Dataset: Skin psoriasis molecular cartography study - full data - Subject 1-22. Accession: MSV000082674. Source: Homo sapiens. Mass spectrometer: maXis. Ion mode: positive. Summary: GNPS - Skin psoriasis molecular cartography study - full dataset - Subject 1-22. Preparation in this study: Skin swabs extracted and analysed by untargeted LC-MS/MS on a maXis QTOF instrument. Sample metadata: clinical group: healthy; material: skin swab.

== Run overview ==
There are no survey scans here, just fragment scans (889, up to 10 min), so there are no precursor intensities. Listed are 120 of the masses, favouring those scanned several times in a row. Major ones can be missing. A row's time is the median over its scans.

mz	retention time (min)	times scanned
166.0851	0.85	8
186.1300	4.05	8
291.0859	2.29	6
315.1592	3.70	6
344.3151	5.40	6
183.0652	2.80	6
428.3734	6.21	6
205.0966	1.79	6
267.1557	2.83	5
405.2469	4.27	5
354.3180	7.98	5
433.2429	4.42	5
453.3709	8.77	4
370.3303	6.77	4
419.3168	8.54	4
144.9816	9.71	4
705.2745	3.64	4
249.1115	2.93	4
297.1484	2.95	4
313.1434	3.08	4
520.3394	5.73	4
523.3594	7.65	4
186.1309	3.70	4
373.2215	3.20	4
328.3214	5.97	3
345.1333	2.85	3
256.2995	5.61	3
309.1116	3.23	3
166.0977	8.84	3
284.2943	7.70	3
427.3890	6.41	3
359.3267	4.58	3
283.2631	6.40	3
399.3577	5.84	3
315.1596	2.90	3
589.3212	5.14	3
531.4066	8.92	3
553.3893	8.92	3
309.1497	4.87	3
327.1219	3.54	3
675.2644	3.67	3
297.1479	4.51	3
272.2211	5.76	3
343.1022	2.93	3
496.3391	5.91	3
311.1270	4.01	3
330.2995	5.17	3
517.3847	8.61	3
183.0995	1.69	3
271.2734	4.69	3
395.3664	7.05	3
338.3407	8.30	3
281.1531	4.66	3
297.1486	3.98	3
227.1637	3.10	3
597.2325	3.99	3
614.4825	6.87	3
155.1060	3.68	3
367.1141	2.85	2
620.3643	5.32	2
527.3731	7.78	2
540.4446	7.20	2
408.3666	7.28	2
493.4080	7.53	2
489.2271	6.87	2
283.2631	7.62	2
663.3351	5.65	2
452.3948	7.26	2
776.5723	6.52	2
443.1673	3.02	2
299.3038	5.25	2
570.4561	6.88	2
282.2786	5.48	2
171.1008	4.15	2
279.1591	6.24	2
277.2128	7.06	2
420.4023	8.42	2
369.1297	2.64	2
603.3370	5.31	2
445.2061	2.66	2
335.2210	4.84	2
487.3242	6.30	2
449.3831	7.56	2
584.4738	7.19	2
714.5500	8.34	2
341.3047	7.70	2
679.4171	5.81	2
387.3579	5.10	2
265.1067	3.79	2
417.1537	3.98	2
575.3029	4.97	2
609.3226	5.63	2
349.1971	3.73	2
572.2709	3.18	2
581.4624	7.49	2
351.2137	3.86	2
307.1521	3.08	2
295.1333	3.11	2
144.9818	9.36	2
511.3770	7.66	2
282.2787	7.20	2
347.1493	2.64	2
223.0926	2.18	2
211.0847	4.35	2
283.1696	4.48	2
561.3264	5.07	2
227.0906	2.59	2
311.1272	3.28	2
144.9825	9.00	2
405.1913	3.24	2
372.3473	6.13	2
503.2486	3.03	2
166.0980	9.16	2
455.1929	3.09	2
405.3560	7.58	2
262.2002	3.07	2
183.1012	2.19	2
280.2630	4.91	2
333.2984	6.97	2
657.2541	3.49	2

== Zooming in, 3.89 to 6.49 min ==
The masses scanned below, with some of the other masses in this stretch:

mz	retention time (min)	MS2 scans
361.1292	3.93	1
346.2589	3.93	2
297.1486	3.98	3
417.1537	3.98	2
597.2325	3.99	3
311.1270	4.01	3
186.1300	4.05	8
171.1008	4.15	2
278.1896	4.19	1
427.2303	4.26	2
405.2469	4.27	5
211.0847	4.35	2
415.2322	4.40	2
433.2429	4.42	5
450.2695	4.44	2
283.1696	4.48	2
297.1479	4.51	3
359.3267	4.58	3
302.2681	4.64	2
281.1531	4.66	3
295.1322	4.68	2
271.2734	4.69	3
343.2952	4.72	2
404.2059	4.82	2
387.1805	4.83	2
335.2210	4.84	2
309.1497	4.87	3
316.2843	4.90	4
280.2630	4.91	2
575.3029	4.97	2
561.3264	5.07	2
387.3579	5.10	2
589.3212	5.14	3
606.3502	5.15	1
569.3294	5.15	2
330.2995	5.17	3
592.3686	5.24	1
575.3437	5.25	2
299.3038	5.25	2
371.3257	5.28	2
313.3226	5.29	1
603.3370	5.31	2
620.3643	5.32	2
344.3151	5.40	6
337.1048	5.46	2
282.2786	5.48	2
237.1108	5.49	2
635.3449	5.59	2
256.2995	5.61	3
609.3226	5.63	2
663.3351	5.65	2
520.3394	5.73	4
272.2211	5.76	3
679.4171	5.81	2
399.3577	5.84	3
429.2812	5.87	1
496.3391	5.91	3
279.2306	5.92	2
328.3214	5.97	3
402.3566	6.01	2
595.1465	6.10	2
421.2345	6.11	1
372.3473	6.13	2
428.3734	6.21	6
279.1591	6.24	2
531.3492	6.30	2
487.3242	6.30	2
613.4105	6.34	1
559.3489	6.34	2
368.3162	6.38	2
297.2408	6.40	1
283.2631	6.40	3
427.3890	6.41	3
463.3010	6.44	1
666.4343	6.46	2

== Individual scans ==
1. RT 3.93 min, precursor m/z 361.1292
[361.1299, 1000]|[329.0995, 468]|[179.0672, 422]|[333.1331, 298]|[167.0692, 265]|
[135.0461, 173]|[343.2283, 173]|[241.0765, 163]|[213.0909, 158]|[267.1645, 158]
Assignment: Losses from the precursor: CO to 333.1331.

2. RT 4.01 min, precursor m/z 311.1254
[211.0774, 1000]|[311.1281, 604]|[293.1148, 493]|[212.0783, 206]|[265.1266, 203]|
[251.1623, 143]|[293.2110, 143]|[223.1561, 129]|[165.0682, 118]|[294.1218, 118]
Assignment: Losses from the precursor: H2O to 293.1148, C6H10O4 to 165.0682.

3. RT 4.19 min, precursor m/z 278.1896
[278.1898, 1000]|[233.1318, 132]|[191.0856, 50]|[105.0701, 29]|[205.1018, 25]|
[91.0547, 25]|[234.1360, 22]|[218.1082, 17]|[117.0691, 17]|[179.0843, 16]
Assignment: C20H23N, seen as [M+H]+. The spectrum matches Amitriptyline, CN(C)CCC=C1c2ccccc2CCc2ccccc21 (MSI level 2). Belongs to Benzenoids / Dibenzocycloheptenes.
Assigned peaks: 91.0547: C7H7+ benzyl/tropylium; 105.0701: C8H9+ (C12H15N lost); 117.0691: C9H9+ (C11H15N lost); 179.0843: C14H11+ (C6H13N lost); 191.0856: C15H11+ (C5H13N lost); 205.1018: C16H13+ from *C=C1c2ccccc2CCc2ccccc21; 218.1082: C17H14+•; 233.1318: C18H17+ (C2H7N lost); 278.1898: C20H24N+ precursor

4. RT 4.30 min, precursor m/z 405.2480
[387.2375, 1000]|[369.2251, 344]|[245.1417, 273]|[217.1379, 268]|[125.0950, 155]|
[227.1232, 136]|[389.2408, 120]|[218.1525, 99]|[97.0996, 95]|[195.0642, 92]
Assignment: Tentative composition C20H37O8+. This ion alone may not settle the call.
Assigned peaks: 125.0950: C8H13O+; 195.0642: C10H11O4+; 369.2251: C20H33O6+ (2 H2O lost); 387.2375: C20H35O7+ (H2O lost)

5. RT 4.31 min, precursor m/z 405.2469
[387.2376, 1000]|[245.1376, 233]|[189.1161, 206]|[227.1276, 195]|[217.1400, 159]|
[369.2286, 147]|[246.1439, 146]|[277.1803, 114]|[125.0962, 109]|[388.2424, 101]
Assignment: Tentative composition C20H37O8+.
Assigned peaks: 125.0962: C8H13O+; 227.1276: C12H19O4+ (C8H18O4 lost); 245.1376: C12H21O5+ (C8H16O3 lost); 277.1803: C17H25O3+; 369.2286: C20H33O6+ (2 H2O lost); 387.2376: C20H35O7+ (H2O lost)

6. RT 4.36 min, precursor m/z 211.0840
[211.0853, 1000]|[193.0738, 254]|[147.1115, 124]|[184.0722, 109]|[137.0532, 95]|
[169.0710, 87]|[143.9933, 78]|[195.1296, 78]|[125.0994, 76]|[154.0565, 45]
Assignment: Losses from the precursor: H2O to 193.0738, HCN to 184.0722. Fragments with one fitting formula: 147.1115 C6H15N2O2+. Tentative formulas, best first: C7H16ClN2O3+ 0.12.

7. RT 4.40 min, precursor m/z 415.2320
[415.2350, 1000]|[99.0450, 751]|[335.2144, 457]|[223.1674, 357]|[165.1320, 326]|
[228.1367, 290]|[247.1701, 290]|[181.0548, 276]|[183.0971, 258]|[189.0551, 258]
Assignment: Composition C21H35O8+; not identified further. A better scan would help confirm this. Some main peaks are unassigned, so the spectrum may be mixed.

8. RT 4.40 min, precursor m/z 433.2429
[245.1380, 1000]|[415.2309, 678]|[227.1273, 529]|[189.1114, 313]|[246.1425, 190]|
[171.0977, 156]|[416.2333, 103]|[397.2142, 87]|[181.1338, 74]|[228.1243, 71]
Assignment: Tentative composition C21H37O9+.
Assigned peaks: 189.1114: C9H17O4+; 227.1273: C12H19O4+; 245.1380: C12H21O5+ (C9H16O4 lost); 415.2309: C21H35O8+ (H2O lost)

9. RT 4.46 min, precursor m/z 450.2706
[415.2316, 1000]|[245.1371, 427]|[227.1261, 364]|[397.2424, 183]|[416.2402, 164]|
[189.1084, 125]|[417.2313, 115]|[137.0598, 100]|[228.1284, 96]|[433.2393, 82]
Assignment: Tentative composition C21H40NO9+.
Assigned peaks: 137.0598: C8H9O2+; 227.1261: C12H19O4+; 245.1371: C12H21O5+; 397.2424: C18H37O9+ (C3H3N lost); 415.2316: C21H35O8+ (H2O + NH3 lost); 416.2402: C21H36O8+•; 433.2393: C21H37O9+ (NH3 lost)

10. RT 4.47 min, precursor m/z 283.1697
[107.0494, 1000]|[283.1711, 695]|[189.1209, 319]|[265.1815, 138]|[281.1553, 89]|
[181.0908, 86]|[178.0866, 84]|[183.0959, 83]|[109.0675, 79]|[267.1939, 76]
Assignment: Tentative composition C19H23O2+.
Assigned peaks: 107.0494: C7H7O+ (C12H16O lost); 283.1711: C19H23O2+ precursor

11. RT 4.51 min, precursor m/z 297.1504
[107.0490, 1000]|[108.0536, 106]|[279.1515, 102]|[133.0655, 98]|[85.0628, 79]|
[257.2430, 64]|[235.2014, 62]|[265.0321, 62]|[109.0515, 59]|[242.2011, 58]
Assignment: C19H21O3+; most likely C19H20O3 as [M+H]+. No structure assigned. A better scan would help confirm this.
Assigned peaks: 107.0490: C7H7O+ (C12H14O2 lost); 133.0655: C9H9O+ (C10H12O2 lost)
Structure candidates for C19H20O3 [M+H]+, most likely first: Platyphyllenone, O=C(C=CCCc1ccc(O)cc1)CCc1ccc(O)cc1, p=0.29; not listed, p=0.71

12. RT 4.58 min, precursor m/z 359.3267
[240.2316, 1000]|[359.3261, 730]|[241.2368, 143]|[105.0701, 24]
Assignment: Tentative composition C20H43N2O3+. A better scan would help confirm this.
Assigned peaks: 240.2316: C15H30NO+ (C5H13NO2 lost); 359.3261: C20H43N2O3+ precursor

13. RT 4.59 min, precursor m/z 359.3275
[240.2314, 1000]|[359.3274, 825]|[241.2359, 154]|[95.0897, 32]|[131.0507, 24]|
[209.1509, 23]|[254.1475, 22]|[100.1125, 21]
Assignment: Tentative composition C20H43N2O3+. A better scan would help confirm this.
Assigned peaks: 240.2314: C15H30NO+ (C5H13NO2 lost); 359.3274: C20H43N2O3+ precursor

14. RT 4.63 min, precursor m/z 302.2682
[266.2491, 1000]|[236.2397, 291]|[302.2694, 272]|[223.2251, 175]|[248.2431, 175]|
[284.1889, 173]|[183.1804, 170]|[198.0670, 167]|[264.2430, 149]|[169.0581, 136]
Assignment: Tentative composition C17H36NO3+. Some main peaks are unassigned, so the spectrum may be mixed.

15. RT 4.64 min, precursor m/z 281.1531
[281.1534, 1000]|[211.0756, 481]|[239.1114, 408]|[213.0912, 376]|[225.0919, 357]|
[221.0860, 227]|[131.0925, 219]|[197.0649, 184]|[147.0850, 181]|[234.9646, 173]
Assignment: C19H21O2+; most likely C19H20O2 as [M+H]+. No structure assigned. Some main peaks are unassigned, so the spectrum may be mixed.

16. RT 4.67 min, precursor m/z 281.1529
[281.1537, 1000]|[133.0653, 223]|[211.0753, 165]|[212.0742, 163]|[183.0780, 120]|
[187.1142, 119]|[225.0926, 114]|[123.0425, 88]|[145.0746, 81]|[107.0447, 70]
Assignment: Tentative composition C19H21O2+.

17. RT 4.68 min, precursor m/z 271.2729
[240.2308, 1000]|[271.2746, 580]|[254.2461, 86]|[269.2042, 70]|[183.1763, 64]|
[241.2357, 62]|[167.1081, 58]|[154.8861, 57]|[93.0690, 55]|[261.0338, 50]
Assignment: [M+H]+ of C16H34N2O; a weak lead is putrescine-C12:0, CCCCCCCCCCCC(=O)NCCCCN or something close to it. A better scan would help confirm this.
Assigned peaks: 93.0690: C7H9+; 240.2308: C15H30NO+ (CH5N lost); 254.2461: C16H32NO+ (NH3 lost); 271.2746: C16H35N2O+ precursor

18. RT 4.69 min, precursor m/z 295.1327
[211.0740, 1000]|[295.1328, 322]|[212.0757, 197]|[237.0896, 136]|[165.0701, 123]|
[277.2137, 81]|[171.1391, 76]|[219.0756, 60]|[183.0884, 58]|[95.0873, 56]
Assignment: Tentative composition C19H19O3+. A better scan would help confirm this.
Assigned peaks: 165.0701: C13H9+ (C6H10O3 lost); 211.0740: C14H11O2+ (C5H8O lost); 237.0896: C16H13O2+ (C3H6O lost); 295.1328: C19H19O3+ precursor

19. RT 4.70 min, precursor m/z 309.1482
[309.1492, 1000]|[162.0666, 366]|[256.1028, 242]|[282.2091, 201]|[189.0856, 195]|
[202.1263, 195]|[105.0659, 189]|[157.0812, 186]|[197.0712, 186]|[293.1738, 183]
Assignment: Tentative composition C20H21O3+. A better scan would help confirm this. Some main peaks are unassigned, so the spectrum may be mixed.

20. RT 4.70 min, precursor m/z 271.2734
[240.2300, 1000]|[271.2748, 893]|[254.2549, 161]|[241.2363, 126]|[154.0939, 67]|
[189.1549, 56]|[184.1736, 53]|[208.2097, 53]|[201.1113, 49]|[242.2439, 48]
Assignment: [M+H]+ of C16H34N2O; a weak lead is putrescine-C12:0, CCCCCCCCCCCC(=O)NCCCCN or something close to it. A better scan would help confirm this.
Assigned peaks: 240.2300: C15H30NO+ (CH5N lost); 271.2748: C16H35N2O+ precursor

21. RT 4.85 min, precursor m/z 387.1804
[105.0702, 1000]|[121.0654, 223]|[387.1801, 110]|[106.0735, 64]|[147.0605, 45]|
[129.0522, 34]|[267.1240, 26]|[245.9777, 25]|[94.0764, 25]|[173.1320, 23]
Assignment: C22H27O6+; most likely C22H26O6 as [M+H]+. No structure assigned.
Assigned peaks: 105.0702: C8H9+; 121.0654: C8H9O+; 387.1801: C22H27O6+ precursor
Structure candidates for C22H26O6 [M+H]+, most likely first: Cc1ccc(C2OC3COC(c4ccc(C)cc4)OC3C(C(O)CO)O2)cc1, p=0.51; Cc1ccc(C2OCC(C3OC(c4ccc(C)cc4)OC3C(O)CO)O2)cc1, p=0.05; Cc1ccc(C2OCC(C(O)C(O)C3COC(c4ccc(C)cc4)O3)O2)cc1, p=0.04; not listed, p=0.40

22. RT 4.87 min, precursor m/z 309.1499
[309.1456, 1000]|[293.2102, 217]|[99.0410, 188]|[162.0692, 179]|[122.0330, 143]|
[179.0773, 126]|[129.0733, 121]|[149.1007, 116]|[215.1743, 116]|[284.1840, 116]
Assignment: Tentative composition C20H21O3+. A better scan would help confirm this. Some main peaks are unassigned, so the spectrum may be mixed.

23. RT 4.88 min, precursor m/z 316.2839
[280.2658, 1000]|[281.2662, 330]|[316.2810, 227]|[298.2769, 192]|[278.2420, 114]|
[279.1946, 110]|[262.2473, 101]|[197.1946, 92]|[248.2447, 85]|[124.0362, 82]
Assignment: Composition C18H38NO3+; not identified further.

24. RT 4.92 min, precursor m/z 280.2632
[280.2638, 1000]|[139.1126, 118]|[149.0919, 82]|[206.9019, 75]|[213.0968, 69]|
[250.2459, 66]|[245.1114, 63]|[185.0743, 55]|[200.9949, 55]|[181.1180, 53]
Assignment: Tentative composition C18H34NO+.

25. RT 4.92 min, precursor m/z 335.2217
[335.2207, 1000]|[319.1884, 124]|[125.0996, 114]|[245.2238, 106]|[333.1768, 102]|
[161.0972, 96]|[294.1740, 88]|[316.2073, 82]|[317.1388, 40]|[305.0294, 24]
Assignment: Tentative composition C20H31O4+.

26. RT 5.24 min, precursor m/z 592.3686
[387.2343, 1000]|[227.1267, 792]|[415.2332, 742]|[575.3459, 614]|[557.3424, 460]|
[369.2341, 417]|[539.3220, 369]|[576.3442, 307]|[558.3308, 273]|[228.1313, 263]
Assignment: Composition C29H54NO11+; not identified further. A better scan would help confirm this.
Assigned peaks: 227.1267: C12H19O4+; 387.2343: C20H35O7+; 415.2332: C21H35O8+ (C8H19NO3 lost); 539.3220: C29H47O9+ (2 H2O + NH3 lost)

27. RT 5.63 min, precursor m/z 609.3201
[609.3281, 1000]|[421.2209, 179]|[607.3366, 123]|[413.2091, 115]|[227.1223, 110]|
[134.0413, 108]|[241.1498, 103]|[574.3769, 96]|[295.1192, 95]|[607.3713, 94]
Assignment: Tentative composition C30H50NaO11+. This ion alone may not settle the call.

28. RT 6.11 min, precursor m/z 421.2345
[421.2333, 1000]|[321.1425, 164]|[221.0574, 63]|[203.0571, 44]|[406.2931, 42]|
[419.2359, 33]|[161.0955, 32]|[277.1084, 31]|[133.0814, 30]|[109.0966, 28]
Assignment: [M+Na]+ of C18H39O7P, probably Tri(butoxyethyl)phosphate, CCCCOCCOP(=O)(OCCOCCCC)OCCOCCCC.

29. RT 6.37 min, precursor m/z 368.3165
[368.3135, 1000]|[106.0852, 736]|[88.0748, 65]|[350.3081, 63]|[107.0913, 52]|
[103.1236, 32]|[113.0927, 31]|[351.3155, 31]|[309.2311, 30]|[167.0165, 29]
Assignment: Likely the lipid FA 18:2 amide of diethanolamine (C22H41NO3, [M+H]+).
Assigned peaks: 88.0748: C4H10NO+; 106.0852: C4H12NO2+; 368.3135: C22H42NO3+ precursor

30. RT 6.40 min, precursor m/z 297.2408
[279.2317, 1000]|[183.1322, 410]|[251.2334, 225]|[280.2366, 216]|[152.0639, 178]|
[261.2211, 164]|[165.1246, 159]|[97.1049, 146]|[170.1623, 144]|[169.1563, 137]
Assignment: C18H33O3+; most likely C18H32O3 as [M+H]+. No structure assigned. Some main peaks are unassigned, so the spectrum may be mixed.

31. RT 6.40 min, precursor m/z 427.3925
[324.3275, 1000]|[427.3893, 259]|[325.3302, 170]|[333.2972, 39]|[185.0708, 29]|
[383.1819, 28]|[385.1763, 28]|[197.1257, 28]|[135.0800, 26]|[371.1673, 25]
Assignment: [M+H]+ of C25H50N2O3; a weak lead is carboxymethyl-dimethyl-[3-(octadecanoylamino)propyl]azanium, CCCCCCCCCCCCCCCCCC(=O)NCCC[N+](C)(C)CC(=O)[O-] or something close to it.
Assigned peaks: 324.3275: C21H42NO+ (C4H9NO2 lost); 427.3893: C25H51N2O3+ precursor

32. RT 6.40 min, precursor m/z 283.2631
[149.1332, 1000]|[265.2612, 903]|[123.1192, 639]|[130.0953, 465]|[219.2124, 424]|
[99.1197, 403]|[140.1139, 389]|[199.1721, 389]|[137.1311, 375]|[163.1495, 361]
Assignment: Tentative composition C18H35O2+. May be an in-source fragment. Some main peaks are unassigned, so the spectrum may be mixed.

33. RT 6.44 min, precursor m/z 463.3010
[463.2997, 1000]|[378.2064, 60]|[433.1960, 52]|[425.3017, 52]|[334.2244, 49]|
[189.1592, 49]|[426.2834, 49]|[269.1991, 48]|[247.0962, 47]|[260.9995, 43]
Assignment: Tentative composition C25H44NaO6+. This ion alone may not settle the call.

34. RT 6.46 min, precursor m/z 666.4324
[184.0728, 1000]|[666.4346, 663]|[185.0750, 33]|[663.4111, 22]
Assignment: Likely the lipid PC 25:1;O2 (C33H64NO10P, [M+H]+).
Assigned peaks: 184.0728: C5H15NO4P+; 666.4346: C33H65NO10P+ precursor

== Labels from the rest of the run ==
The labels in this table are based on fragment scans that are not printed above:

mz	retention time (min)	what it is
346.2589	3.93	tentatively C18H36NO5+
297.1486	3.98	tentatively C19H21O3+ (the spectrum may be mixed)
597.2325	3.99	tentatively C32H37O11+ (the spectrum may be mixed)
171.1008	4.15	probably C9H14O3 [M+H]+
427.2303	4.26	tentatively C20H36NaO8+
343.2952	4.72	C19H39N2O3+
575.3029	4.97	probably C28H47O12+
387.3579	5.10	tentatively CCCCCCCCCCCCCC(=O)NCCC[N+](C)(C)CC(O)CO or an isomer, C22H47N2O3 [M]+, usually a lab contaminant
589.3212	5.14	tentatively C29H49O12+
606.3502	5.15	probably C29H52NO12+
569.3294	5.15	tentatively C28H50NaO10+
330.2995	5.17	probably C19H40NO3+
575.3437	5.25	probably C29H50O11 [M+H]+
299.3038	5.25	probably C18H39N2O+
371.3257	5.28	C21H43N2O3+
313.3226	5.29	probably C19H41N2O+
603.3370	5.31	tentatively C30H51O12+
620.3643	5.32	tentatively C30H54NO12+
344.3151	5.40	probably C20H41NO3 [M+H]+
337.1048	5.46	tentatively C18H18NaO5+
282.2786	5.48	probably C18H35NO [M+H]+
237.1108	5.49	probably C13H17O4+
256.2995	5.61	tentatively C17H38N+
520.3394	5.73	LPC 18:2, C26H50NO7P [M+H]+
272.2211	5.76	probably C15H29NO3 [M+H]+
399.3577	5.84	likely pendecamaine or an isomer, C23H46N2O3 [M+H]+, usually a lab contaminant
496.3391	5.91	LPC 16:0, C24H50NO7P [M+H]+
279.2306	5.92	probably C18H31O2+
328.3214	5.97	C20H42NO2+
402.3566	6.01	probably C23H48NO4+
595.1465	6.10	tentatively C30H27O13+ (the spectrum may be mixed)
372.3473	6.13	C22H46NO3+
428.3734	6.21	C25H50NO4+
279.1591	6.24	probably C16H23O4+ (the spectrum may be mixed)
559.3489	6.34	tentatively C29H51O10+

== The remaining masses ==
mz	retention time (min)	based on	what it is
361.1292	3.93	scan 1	no label
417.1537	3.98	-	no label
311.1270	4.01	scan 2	no label
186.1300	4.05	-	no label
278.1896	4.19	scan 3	putatively Amitriptyline, C20H23N [M+H]+
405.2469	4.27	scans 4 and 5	tentatively C20H37O8+
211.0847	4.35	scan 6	no label
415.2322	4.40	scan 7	probably C21H35O8+ (the spectrum may be mixed)
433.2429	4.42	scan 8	tentatively C21H37O9+
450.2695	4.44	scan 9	tentatively C21H40NO9+
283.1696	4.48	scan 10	tentatively C19H23O2+
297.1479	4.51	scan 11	probably C19H20O3 [M+H]+
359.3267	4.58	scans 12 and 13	tentatively C20H43N2O3+
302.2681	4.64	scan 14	tentatively C17H36NO3+ (the spectrum may be mixed)
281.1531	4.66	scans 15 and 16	probably C19H20O2 [M+H]+ (the spectrum may be mixed)
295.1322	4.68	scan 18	tentatively C19H19O3+
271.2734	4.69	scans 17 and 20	tentatively putrescine-C12:0 or an isomer, C16H34N2O [M+H]+
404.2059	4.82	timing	probably [M+NH4]+ of the molecule that gives 387.1805 (C22H26O6)
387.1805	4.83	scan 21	probably C22H26O6 [M+H]+
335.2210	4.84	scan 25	tentatively C20H31O4+
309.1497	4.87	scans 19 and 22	tentatively C20H21O3+ (the spectrum may be mixed)
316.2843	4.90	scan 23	probably C18H38NO3+
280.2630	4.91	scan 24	tentatively C18H34NO+
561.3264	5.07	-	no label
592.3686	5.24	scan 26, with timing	probably [M+NH4]+ of the molecule that gives 575.3437 (C29H50O11)
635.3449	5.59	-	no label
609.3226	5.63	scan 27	tentatively C30H50NaO11+
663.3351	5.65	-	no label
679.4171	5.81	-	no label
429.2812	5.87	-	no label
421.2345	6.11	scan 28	likely Tri(butoxyethyl)phosphate, C18H39O7P [M+Na]+, usually a lab contaminant
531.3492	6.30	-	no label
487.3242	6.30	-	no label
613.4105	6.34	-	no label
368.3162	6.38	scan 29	likely FA 18:2 amide of diethanolamine, C22H41NO3 [M+H]+, usually a lab contaminant
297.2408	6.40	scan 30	probably C18H32O3 [M+H]+ (the spectrum may be mixed)
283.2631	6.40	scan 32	tentatively C18H35O2+ (the spectrum may be mixed)
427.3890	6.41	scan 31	tentatively carboxymethyl-dimethyl-[3-(octadecanoylamino)propyl]azanium or an isomer, C25H50N2O3 [M+H]+, usually a lab contaminant
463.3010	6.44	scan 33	tentatively C25H44NaO6+
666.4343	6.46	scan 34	likely PC 25:1;O2, C33H64NO10P [M+H]+

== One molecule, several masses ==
- At 4.83 min, 2 masses probably come from one molecule, C22H26O6: 387.1805 [M+H]+ and 404.2059 [M+NH4]+.
- At 5.25 min, 2 masses probably come from one molecule, C29H50O11: 575.3437 [M+H]+ and 592.3686 [M+NH4]+.